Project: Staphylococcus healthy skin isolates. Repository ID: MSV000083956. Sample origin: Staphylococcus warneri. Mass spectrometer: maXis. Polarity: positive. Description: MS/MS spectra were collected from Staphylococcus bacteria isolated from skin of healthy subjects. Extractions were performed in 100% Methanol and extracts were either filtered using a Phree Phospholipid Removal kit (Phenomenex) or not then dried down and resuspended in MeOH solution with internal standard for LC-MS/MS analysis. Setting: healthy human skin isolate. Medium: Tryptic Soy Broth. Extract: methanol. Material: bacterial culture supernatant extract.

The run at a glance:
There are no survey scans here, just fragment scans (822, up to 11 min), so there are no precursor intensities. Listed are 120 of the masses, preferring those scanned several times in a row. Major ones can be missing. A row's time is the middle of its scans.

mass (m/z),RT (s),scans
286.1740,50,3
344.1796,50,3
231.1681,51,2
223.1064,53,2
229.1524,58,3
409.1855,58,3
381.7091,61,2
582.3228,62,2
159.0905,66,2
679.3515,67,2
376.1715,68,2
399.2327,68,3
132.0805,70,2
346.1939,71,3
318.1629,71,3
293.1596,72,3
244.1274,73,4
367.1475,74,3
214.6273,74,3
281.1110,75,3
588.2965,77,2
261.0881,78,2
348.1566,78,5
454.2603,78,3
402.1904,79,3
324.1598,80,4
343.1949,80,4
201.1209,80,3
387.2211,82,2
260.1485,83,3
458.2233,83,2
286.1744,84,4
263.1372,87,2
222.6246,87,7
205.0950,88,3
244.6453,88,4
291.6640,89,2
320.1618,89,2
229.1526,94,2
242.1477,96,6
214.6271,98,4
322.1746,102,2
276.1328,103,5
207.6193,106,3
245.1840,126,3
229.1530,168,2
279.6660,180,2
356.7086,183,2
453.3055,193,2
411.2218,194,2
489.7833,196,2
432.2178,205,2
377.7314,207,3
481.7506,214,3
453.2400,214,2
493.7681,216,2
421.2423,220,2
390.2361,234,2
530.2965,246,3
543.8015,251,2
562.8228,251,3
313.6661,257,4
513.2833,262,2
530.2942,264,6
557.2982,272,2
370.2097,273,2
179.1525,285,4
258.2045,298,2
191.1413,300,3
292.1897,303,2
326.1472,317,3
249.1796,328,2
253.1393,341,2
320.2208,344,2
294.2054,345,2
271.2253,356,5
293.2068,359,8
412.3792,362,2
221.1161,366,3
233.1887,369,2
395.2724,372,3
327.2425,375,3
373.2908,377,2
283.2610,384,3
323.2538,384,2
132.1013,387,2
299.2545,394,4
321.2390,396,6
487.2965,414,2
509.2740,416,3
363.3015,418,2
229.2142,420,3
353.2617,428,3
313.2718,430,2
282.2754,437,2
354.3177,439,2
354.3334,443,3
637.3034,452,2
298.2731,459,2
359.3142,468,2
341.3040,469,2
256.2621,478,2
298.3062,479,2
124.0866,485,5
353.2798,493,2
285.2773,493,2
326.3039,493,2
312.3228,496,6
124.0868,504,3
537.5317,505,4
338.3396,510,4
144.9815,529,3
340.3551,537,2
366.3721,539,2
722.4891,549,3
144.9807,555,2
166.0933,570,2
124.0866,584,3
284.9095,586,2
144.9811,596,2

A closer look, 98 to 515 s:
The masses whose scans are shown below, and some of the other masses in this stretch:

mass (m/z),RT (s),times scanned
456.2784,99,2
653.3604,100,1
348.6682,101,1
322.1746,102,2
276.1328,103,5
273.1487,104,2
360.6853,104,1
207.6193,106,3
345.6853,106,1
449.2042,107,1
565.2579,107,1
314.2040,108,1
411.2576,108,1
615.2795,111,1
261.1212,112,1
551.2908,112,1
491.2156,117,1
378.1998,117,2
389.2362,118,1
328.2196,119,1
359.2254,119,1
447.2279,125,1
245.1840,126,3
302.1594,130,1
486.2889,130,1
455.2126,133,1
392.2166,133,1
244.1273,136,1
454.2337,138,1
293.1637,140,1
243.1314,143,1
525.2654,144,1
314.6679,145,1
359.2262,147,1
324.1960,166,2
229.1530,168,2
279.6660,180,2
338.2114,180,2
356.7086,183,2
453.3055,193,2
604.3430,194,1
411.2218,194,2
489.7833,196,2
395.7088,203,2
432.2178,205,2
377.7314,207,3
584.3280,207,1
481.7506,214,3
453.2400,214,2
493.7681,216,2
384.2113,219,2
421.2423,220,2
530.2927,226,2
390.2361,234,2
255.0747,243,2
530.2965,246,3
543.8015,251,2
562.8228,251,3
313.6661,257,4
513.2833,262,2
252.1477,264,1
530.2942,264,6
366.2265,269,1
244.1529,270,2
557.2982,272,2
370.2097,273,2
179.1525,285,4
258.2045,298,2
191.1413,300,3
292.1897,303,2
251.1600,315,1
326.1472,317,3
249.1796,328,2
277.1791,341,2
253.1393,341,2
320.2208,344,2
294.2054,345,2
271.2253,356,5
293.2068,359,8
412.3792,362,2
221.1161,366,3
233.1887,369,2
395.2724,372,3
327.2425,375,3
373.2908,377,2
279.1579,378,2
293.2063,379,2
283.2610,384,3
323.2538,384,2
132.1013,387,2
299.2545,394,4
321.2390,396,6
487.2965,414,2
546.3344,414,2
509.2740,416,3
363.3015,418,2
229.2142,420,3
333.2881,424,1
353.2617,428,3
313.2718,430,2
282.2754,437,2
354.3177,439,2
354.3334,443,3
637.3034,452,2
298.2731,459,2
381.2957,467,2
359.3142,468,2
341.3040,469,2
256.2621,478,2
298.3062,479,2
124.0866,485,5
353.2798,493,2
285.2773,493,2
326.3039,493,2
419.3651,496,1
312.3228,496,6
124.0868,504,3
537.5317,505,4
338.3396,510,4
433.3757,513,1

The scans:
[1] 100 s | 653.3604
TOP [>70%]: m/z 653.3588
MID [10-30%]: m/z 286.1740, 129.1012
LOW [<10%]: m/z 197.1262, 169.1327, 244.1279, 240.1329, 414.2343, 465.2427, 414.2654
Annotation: Ion C29H49N8O9+, likely [M+H]+ of C29H48N8O9; structure open. Estimated probability 0.93. Class: Polypeptides.
Peaks: 129.1012: C6H13N2O+ | 169.1327: C9H17N2O+ | 240.1329: C11H18N3O3+ | 653.3588: C29H49N8O9+ (precursor)
Ranked candidates for C29H48N8O9 [M+H]+: CC(NC(=O)C(NC(=O)C1CCCN1C(=O)C(CCCCN)NC(=O)C(CCC(N)=O)NC(=O)C1CCC(=O)N1)C(C)C)C(=O)O (in silico) 0.14 | other 0.86

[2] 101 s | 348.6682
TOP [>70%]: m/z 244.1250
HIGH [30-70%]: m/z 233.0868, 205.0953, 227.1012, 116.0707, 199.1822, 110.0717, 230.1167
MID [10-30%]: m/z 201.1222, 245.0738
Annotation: Small ions: 116.0707 C5H10NO2+.

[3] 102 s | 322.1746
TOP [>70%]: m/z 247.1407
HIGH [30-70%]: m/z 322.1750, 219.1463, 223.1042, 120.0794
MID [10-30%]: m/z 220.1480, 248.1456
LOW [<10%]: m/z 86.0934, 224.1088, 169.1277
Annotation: Tentative composition C16H24N3O4+. This scan alone may not settle the call. Much of the strong signal is not assigned to this ion.

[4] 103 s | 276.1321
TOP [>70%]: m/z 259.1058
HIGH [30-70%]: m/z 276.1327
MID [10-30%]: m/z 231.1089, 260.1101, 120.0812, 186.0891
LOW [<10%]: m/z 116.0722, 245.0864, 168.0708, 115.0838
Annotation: Mass differences fit NH3 to 259.1058, CH3NO to 231.1089.

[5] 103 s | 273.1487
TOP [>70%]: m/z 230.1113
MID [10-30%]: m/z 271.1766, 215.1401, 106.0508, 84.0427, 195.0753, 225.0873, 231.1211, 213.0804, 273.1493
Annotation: Not annotated.

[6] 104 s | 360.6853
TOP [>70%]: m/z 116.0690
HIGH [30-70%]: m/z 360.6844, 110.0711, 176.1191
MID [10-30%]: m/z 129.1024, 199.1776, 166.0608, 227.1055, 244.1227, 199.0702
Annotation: Small ions: 116.0690 C5H10NO2+.

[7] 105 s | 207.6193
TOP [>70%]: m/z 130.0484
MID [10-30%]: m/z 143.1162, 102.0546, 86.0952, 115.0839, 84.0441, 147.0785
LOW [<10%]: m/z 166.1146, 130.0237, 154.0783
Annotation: Unassigned.

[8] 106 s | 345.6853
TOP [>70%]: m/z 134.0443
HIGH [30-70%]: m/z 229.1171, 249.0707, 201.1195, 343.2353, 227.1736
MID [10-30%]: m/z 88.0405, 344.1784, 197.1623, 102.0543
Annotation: Small ions: 102.0543 C4H8NO2+, 88.0405 C3H6NO2+.

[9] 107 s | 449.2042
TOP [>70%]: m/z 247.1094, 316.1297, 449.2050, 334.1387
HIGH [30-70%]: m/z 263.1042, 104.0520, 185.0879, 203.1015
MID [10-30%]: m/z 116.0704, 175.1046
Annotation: [M+H]+ of C18H32N4O7S; a weak lead is CSCCC(NC(=O)C(NC(=O)C(N)C(C)O)C(C)O)C(=O)N1CCCC1C(=O)O or something close to it. Estimated probability 0.51. Class: Carboxylic acids and derivatives.
Peaks: 104.0520: C4H10NS+ | 116.0704: C5H10NO2+ | 203.1015: C8H15N2O4+ | 247.1094: C10H19N2O3S+ | 263.1042: C10H19N2O4S+ | 449.2050: C18H33N4O7S+ (precursor)
Ranked candidates for C18H32N4O7S [M+H]+: CSCCC(NC(=O)C(NC(=O)C(N)C(C)O)C(C)O)C(=O)N1CCCC1C(=O)O 0.38 | other 0.62

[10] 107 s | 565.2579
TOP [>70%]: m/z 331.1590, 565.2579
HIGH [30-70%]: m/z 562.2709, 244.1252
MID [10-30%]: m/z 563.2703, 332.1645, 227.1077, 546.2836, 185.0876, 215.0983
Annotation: Ion C25H37N6O9+, likely [M+H]+ of C25H36N6O9; structure open. Estimated probability 0.91. Class: Polypeptides.
Peaks: 215.0983: C4H15N4O6+ | 244.1252: C5H18N5O6+ | 565.2579: C25H37N6O9+ (precursor)

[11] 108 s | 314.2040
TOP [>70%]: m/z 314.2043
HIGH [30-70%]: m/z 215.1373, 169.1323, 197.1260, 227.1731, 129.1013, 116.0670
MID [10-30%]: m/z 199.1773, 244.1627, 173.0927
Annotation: Ion C15H28N3O4+, likely [M+H]+ of C15H27N3O4; structure open. This scan alone may not settle the call. Estimated probability 0.84.
Peaks: 129.1013: C6H13N2O+ | 169.1323: C9H17N2O+ | 173.0927: C7H13N2O3+ | 197.1260: C10H17N2O2+ | 215.1373: C10H19N2O3+ | 227.1731: C12H23N2O2+ | 244.1627: C11H22N3O3+ | 314.2043: C15H28N3O4+ (precursor)
Ranked candidates for C15H27N3O4 [M+H]+: Pro-Val-Val, CC(C)C(NC(=O)C(NC(=O)C1CCCN1)C(C)C)C(=O)O 0.42 | Val-Pro-Val, CC(C)C(N)C(=O)N1CCCC1C(=O)NC(C(=O)O)C(C)C 0.04 | other 0.54

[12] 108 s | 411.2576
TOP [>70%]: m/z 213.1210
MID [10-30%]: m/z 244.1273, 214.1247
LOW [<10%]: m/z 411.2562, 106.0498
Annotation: [M+H]+ of C20H34N4O5; probably CC(C)C(N)C(=O)NC(C(=O)N1CCCC1C(=O)N1CCCC1C(=O)O)C(C)C or a near isomer. Estimated probability 0.74. Class: Polypeptides.
Peaks: 244.1273: C10H18N3O4+ | 411.2562: C20H35N4O5+ (precursor)

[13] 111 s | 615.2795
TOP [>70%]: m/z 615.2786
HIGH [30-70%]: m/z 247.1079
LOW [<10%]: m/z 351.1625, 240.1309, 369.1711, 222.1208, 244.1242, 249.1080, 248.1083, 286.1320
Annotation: Ion C26H43N6O9S+, likely [M+H]+ of C26H42N6O9S; structure open. Estimated probability 0.92. Class: Polypeptides.
Peaks: 240.1309: C6H18N5O5+ | 615.2786: C26H43N6O9S+ (precursor)
Ranked candidates for C26H42N6O9S [M+H]+: CSCCC(NC(=O)C1CCCN1C(=O)C(CCC(=O)O)NC(=O)C(CCCCN)NC(=O)C1CCC(=O)N1)C(=O)O (in silico) 0.20 | other 0.80

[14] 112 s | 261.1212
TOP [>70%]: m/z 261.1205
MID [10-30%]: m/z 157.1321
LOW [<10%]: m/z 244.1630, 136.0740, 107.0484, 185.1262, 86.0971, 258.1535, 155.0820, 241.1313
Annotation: The ion is C14H17N2O3+. This scan alone may not settle the call.

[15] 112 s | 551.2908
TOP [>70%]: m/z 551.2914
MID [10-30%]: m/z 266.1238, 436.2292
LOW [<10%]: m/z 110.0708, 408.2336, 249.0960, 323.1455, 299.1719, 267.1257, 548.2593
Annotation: Ion C24H39N8O7+, likely [M+H]+ of C24H38N8O7; structure open. Estimated probability 0.95.
Peaks: 110.0708: C5H8N3+ | 551.2914: C24H39N8O7+ (precursor)
Ranked candidates for C24H38N8O7 [M+H]+: CCC(C)C(NC(=O)CNC(=O)C(CCC(N)=O)NC(=O)C(N)Cc1cnc[nH]1)C(=O)N1CCCC1C(=O)O (in silico) 0.09 | CC(C)CC(NC(=O)CNC(=O)C(CCC(N)=O)NC(=O)C(N)Cc1cnc[nH]1)C(=O)N1CCCC1C(=O)O (in silico) 0.04 | other 0.87

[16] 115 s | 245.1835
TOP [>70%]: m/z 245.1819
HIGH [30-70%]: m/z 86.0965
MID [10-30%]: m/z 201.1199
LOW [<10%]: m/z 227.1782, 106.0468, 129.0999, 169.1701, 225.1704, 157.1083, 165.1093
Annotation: Small ions: 169.1701 C10H21N2+, 86.0965 C5H12N+. Possible markers: 86.0965 (leucine or isoleucine immonium). Ranked ion formulas (unconfirmed): C12H25N2O3+ 0.38.

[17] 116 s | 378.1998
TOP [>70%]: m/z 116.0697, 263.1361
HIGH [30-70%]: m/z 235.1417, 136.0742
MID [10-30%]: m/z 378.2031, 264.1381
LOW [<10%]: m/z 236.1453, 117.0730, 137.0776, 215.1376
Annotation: [M+H]+ of C19H27N3O5; probably Tyr-Val-Pro, CC(C)C(NC(=O)C(N)Cc1ccc(O)cc1)C(=O)N1CCCC1C(=O)O or a near isomer. Estimated probability 0.77.
Peaks: 116.0697: C5H10NO2+ | 136.0742: C8H10NO+ | 263.1361: C14H19N2O3+ | 378.2031: C19H28N3O5+ (precursor)

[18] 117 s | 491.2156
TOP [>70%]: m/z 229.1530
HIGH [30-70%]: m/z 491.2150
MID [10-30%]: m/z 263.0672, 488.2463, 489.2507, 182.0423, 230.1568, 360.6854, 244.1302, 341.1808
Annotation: Ion C20H35N4O8S+, likely [M+H]+ of C20H34N4O8S; structure open. Estimated probability 0.89. Class: Polypeptides.
Peaks: 229.1530: C11H21N2O3+ | 491.2150: C20H35N4O8S+ (precursor)

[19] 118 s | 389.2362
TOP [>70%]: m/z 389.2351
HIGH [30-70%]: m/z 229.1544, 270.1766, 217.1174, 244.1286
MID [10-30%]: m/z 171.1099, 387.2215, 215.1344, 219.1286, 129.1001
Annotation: Ion C17H33N4O6+, likely [M+H]+ of C17H32N4O6; structure open. Estimated probability 0.87.
Peaks: 217.1174: C9H17N2O4+ | 229.1544: C11H21N2O3+ | 244.1286: C10H18N3O4+ | 389.2351: C17H33N4O6+ (precursor)

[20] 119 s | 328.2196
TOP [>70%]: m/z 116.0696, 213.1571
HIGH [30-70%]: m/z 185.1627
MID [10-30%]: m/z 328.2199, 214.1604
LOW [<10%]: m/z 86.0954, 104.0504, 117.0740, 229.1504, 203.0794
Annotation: Ion C16H30N3O4+, likely [M+H]+ of C16H29N3O4; structure open. Estimated probability 0.97. Class: Carboxylic acids and derivatives.
Peaks: 86.0954: C5H12N+ | 104.0504: C7H6N+ | 116.0696: C5H10NO2+ | 185.1627: C10H21N2O+ | 213.1571: C11H21N2O2+ | 328.2199: C16H30N3O4+ (precursor)
Ranked candidates for C16H29N3O4 [M+H]+: Val-Leu-Pro, CC(C)CC(NC(=O)C(N)C(C)C)C(=O)N1CCCC1C(=O)O 0.29 | Val-Ile-Pro, CCC(C)C(NC(=O)C(N)C(C)C)C(=O)N1CCCC1C(=O)O 0.14 | Ile-Val-Pro, CCC(C)C(N)C(=O)NC(C(=O)N1CCCC1C(=O)O)C(C)C 0.06 | Leu-Val-Pro, CC(C)CC(N)C(=O)NC(C(=O)N1CCCC1C(=O)O)C(C)C 0.05 | other 0.46

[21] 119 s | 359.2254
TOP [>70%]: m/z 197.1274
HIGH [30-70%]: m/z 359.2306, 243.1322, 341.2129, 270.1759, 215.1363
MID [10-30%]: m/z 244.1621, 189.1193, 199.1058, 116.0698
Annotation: Tentative composition C16H31N4O5+. This ion alone may not settle the call. Estimated probability 0.55.
Peaks: 116.0698: C5H10NO2+ | 197.1274: C10H17N2O2+ | 215.1363: C10H19N2O3+ | 243.1322: C11H19N2O4+ | 359.2306: C16H31N4O5+ (precursor)

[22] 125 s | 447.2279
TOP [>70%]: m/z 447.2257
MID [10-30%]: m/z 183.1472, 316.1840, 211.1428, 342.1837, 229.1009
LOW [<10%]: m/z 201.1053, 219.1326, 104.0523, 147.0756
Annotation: Ion C19H35N4O6S+, likely [M+H]+ of C19H34N4O6S; structure open. Estimated probability 0.95.
Peaks: 104.0523: C4H10NS+ | 147.0756: C5H11N2O3+ | 183.1472: C10H19N2O+ | 201.1053: C9H17N2OS+ | 211.1428: C11H19N2O2+ | 219.1326: C9H19N2O4+ | 447.2257: C19H35N4O6S+ (precursor)
Ranked candidates for C19H34N4O6S [M+H]+: CSCCC(N)C(=O)N1CCCC1C(=O)NC(CC(C)C)C(=O)NC(CO)C(=O)O (in silico) 0.06 | CCC(C)C(NC(=O)C1CCCN1C(=O)C(N)CCSC)C(=O)NC(CO)C(=O)O (in silico) 0.05 | other 0.89

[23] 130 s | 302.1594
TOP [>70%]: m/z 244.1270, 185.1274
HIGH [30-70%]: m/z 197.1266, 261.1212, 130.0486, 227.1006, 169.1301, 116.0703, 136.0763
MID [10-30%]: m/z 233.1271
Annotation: Small ions: 116.0703 C5H10NO2+.

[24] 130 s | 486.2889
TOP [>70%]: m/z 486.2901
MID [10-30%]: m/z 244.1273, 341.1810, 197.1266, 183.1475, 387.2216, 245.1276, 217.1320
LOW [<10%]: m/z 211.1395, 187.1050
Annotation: Tentative composition C22H40N5O7+. Estimated probability 0.81.
Peaks: 211.1395: C6H19N4O4+ | 217.1320: C13H17N2O+ | 245.1276: C14H17N2O2+ | 341.1810: C15H25N4O5+ | 387.2216: C17H31N4O6+ | 486.2901: C22H40N5O7+ (precursor)

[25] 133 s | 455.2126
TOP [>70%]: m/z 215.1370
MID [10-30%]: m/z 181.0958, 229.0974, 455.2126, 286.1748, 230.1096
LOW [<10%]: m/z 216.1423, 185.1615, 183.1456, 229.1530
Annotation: Ion C20H31N4O8+, likely [M+H]+ of C20H30N4O8; structure open. Estimated probability 0.86.
Peaks: 181.0958: C9H13N2O2+ | 215.1370: C10H19N2O3+ | 229.0974: C13H13N2O2+ | 229.1530: C11H21N2O3+ | 286.1748: C13H24N3O4+ | 455.2126: C20H31N4O8+ (precursor)
Ranked candidates for C20H30N4O8 [M+H]+: CC(C)C(NC(=O)C1CCCN1C(=O)C(CCC(=O)O)NC(=O)C1CCC(=O)N1)C(=O)O (in silico) 0.16 | other 0.84

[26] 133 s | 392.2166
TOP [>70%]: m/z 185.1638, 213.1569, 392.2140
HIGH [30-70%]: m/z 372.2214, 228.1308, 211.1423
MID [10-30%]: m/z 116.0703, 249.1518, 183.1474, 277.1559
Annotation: Ion C20H30N3O5+, likely [M+H]+ of C20H29N3O5; structure open. Estimated probability 0.93.
Peaks: 116.0703: C5H10NO2+ | 183.1474: C10H19N2O+ | 185.1638: C10H21N2O+ | 211.1423: C11H19N2O2+ | 277.1559: C15H21N2O3+ | 392.2140: C20H30N3O5+ (precursor)

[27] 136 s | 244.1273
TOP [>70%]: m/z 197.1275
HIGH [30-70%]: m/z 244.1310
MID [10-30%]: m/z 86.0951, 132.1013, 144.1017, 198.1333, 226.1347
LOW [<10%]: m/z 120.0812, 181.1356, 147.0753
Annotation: Ion C10H18N3O4+, likely [M+H]+ of C10H17N3O4; structure open.

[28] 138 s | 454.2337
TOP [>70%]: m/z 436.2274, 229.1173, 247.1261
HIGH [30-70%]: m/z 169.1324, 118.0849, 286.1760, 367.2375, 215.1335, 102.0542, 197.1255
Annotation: Mass differences fit H2O to 436.2274. Small ions: 118.0849 C5H12NO2+, 102.0542 C4H8NO2+. Ranked ion formulas (unconfirmed): C22H36N3O5S+ 0.15.

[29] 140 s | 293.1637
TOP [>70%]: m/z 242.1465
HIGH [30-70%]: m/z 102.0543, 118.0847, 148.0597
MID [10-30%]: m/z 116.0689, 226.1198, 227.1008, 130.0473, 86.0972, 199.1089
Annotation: Small ions: 118.0847 C5H12NO2+, 116.0689 C5H10NO2+, 102.0543 C4H8NO2+, 86.0972 C5H12N+.

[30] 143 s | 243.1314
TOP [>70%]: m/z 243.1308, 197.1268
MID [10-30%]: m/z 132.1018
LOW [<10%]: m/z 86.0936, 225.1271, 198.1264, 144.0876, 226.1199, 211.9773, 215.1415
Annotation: Ion C11H19N2O4+, likely [M+H]+ of C11H18N2O4; structure open. Estimated probability 0.90. Class: Carboxylic acids and derivatives. This scan alone may not settle the call.
Peaks: 132.1018: C6H14NO2+ | 197.1268: C10H17N2O2+ | 243.1308: C11H19N2O4+ (precursor)
Ranked candidates for C11H18N2O4 [M+H]+: Pyroglutamylleucine, CC(C)CC(NC(=O)C1CCC(=O)N1)C(=O)O 0.29 | PyroglutamylIsoleucine, CCC(C)C(NC(=O)C1CCC(=O)N1)C(=O)O 0.10 | 2-[(5-oxopyrrolidine-2-carbonyl)amino]hexanoic acid, CCCCC(NC(=O)C1CCC(=O)N1)C(=O)O 0.09 | other 0.52

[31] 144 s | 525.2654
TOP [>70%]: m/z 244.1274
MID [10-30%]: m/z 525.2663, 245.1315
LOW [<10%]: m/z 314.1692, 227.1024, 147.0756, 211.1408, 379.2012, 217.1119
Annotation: Ion C23H37N6O8+, likely [M+H]+ of C23H36N6O8; structure open. Estimated probability 0.84.
Peaks: 147.0756: C5H11N2O3+ | 211.1408: C6H19N4O4+ | 525.2663: C23H37N6O8+ (precursor)
Ranked candidates for C23H36N6O8 [M+H]+: CC(C)CC(NC(=O)CNC(=O)C1CCC(=O)N1)C(=O)N1CCCC1C(=O)NC(CCC(N)=O)C(=O)O (in silico) 0.06 | CCC(C)C(NC(=O)CNC(=O)C1CCC(=O)N1)C(=O)N1CCCC1C(=O)NC(CCC(N)=O)C(=O)O (in silico) 0.04 | other 0.90

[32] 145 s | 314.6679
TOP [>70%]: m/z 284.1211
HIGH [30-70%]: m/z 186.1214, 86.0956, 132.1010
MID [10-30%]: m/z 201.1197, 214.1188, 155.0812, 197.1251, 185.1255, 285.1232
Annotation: Small ions: 86.0956 C5H12N+. Possible markers: 86.0956 (leucine or isoleucine immonium).

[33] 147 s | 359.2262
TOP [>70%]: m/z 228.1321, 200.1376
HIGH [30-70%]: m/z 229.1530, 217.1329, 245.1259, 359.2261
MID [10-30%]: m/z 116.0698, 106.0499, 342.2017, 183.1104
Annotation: Mass differences fit NH3 to 342.2017. Ranked ion formulas (unconfirmed): C16H31N4O5+ 0.54. The first would be C16H30N4O5 as [M+H]+. Assuming C16H31N4O5+: peaks explained: 342.2017 C16H28N3O5+, 229.1530 C11H21N2O3+, 228.1321 C10H18N3O3+, 217.1329 C13H17N2O+, 200.1376 C9H18N3O2+, 116.0698 C5H10NO2+, 106.0499 C3H8NO3+.

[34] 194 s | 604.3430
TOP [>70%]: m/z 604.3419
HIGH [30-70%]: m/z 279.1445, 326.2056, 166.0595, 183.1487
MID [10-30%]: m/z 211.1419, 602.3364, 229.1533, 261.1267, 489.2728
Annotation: Ion C29H46N7O7+, likely [M+H]+ of C29H45N7O7; structure open. Estimated probability 0.96. Class: Polypeptides.
Peaks: 183.1487: C10H19N2O+ | 229.1533: C11H21N2O3+ | 261.1267: C19H17O+ | 489.2728: C25H37N4O6+ | 604.3419: C29H46N7O7+ (precursor)

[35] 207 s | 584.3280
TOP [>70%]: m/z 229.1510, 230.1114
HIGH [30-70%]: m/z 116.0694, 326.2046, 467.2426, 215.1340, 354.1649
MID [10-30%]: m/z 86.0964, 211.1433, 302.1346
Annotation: Small ions: 116.0694 C5H10NO2+, 86.0964 C5H12N+. Possible markers: 86.0964 (leucine or isoleucine immonium).

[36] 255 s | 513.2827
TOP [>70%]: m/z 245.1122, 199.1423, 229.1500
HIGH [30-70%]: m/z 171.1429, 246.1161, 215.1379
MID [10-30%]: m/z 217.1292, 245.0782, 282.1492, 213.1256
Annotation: Unknown.

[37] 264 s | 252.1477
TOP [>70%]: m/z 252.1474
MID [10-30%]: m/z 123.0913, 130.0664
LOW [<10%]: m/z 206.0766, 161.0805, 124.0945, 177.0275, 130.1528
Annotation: Ion C16H18N3+, likely [M+H]+ of C16H17N3; structure open. Estimated probability 0.97. Class: Indoles and derivatives.
Peaks: 123.0913: C7H11N2+ | 130.0664: C9H8N+ | 252.1474: C16H18N3+ (precursor)

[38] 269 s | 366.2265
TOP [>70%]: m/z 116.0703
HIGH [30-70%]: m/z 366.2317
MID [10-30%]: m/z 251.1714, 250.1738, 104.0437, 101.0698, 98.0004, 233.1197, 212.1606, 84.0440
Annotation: Small ions: 116.0703 C5H10NO2+, 101.0698 C4H9N2O+.

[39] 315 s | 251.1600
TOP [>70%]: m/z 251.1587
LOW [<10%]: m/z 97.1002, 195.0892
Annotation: The ion is C13H24NaO3+. This ion alone may not settle the call. Estimated probability 0.95.
Peaks: 97.1002: C7H13+ | 251.1587: C13H24NaO3+ (precursor)

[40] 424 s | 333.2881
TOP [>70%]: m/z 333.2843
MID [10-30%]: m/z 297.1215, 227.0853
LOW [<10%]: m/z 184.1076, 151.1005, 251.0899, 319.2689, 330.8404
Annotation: Tentative composition C19H39O4+. What was isolated is the M+2 isotope of that ion.

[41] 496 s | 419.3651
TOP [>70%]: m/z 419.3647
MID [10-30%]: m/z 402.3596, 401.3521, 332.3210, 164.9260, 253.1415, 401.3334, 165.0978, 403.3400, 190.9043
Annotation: Mass differences fit H2O to 401.3521. Ranked ion formulas (unconfirmed): C26H47N2O2+ 0.38.

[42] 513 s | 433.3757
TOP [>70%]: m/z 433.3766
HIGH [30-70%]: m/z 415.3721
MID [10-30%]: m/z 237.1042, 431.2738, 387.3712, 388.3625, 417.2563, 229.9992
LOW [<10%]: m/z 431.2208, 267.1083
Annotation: Tentative composition C27H49N2O2+.

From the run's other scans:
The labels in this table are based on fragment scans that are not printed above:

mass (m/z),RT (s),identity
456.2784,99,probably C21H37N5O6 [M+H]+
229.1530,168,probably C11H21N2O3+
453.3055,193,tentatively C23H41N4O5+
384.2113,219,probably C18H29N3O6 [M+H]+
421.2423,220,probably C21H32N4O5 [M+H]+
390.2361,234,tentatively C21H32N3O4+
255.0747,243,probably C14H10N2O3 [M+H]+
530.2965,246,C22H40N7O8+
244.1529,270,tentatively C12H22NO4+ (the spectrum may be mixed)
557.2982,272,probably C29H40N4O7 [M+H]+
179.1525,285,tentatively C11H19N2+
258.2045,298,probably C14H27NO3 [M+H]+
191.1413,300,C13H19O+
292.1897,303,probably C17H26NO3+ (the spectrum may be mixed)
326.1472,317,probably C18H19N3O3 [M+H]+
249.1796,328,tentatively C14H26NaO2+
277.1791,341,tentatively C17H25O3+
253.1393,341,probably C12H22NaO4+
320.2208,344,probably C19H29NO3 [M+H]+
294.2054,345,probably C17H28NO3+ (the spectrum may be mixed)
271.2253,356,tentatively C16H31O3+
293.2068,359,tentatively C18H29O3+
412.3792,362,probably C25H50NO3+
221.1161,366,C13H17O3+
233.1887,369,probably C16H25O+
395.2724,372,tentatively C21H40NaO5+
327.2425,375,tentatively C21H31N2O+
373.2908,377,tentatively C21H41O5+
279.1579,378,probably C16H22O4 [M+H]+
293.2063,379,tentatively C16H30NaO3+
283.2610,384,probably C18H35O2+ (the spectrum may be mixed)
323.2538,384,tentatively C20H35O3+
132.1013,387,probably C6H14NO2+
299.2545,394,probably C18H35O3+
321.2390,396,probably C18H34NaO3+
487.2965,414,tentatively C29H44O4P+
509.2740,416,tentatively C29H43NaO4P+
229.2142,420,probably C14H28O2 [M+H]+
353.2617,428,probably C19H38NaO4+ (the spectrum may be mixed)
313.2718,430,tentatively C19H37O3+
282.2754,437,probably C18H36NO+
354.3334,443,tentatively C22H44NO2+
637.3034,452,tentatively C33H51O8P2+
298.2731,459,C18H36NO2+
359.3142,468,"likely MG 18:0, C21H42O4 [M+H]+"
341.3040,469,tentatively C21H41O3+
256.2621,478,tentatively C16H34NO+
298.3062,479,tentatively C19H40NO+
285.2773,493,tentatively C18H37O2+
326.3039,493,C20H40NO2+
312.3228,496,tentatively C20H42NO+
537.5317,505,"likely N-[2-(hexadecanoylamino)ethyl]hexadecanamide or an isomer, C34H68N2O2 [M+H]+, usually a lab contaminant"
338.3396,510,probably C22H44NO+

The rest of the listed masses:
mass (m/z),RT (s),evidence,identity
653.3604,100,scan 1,probably C29H48N8O9 [M+H]+
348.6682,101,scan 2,unknown
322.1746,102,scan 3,tentatively C16H24N3O4+ (the spectrum may be mixed)
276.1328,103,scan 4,unknown
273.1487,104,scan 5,unknown
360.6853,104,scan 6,unknown
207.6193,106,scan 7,unknown
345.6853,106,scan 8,unknown
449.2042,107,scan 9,"tentatively CSCCC(NC(=O)C(NC(=O)C(N)C(C)O)C(C)O)C(=O)N1CCCC1C(=O)O or an isomer, C18H32N4O7S [M+H]+"
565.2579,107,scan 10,probably C25H36N6O9 [M+H]+
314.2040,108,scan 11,probably C15H27N3O4 [M+H]+
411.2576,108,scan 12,"likely CC(C)C(N)C(=O)NC(C(=O)N1CCCC1C(=O)N1CCCC1C(=O)O)C(C)C or an isomer, C20H34N4O5 [M+H]+"
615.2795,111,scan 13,probably C26H42N6O9S [M+H]+
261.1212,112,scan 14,probably C14H17N2O3+
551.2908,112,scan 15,probably C24H38N8O7 [M+H]+
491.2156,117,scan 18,probably C20H34N4O8S [M+H]+
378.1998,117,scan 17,"likely Tyr-Val-Pro or an isomer, C19H27N3O5 [M+H]+"
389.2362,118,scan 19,probably C17H32N4O6 [M+H]+
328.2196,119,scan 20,probably C16H29N3O4 [M+H]+
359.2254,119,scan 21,tentatively C16H31N4O5+
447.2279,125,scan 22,probably C19H34N4O6S [M+H]+
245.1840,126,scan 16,unknown
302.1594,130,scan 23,unknown
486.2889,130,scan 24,tentatively C22H40N5O7+
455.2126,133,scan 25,probably C20H30N4O8 [M+H]+
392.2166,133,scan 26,probably C20H29N3O5 [M+H]+
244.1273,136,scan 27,probably C10H17N3O4 [M+H]+
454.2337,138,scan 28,unknown
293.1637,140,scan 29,unknown
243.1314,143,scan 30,probably C11H18N2O4 [M+H]+
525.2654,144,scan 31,probably C23H36N6O8 [M+H]+
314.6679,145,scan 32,unknown
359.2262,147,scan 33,unknown
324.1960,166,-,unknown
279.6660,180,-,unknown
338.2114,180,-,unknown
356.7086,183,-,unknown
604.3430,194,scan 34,probably C29H45N7O7 [M+H]+
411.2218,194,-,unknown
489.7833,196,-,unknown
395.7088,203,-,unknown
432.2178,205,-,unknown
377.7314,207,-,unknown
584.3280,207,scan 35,unknown
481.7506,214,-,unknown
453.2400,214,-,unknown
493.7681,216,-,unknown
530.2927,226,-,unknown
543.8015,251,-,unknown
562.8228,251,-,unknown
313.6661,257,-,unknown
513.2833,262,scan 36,unknown
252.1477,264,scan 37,probably C16H17N3 [M+H]+
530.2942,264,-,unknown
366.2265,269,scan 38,unknown
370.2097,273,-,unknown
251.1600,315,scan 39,probably C13H24NaO3+
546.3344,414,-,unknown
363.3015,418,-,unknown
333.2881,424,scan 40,perhaps an isotope peak of C19H39O4+
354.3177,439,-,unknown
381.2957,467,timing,probably [M+Na]+ of the molecule that gives 359.3142 (likely MG 18:0)
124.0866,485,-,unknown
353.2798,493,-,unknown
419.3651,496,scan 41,unknown
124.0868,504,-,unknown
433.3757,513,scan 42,tentatively C27H49N2O2+

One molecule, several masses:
- At 468 s, 2 masses probably come from one molecule, likely MG 18:0 (C21H42O4): 359.3142 [M+H]+ and 381.2957 [M+Na]+.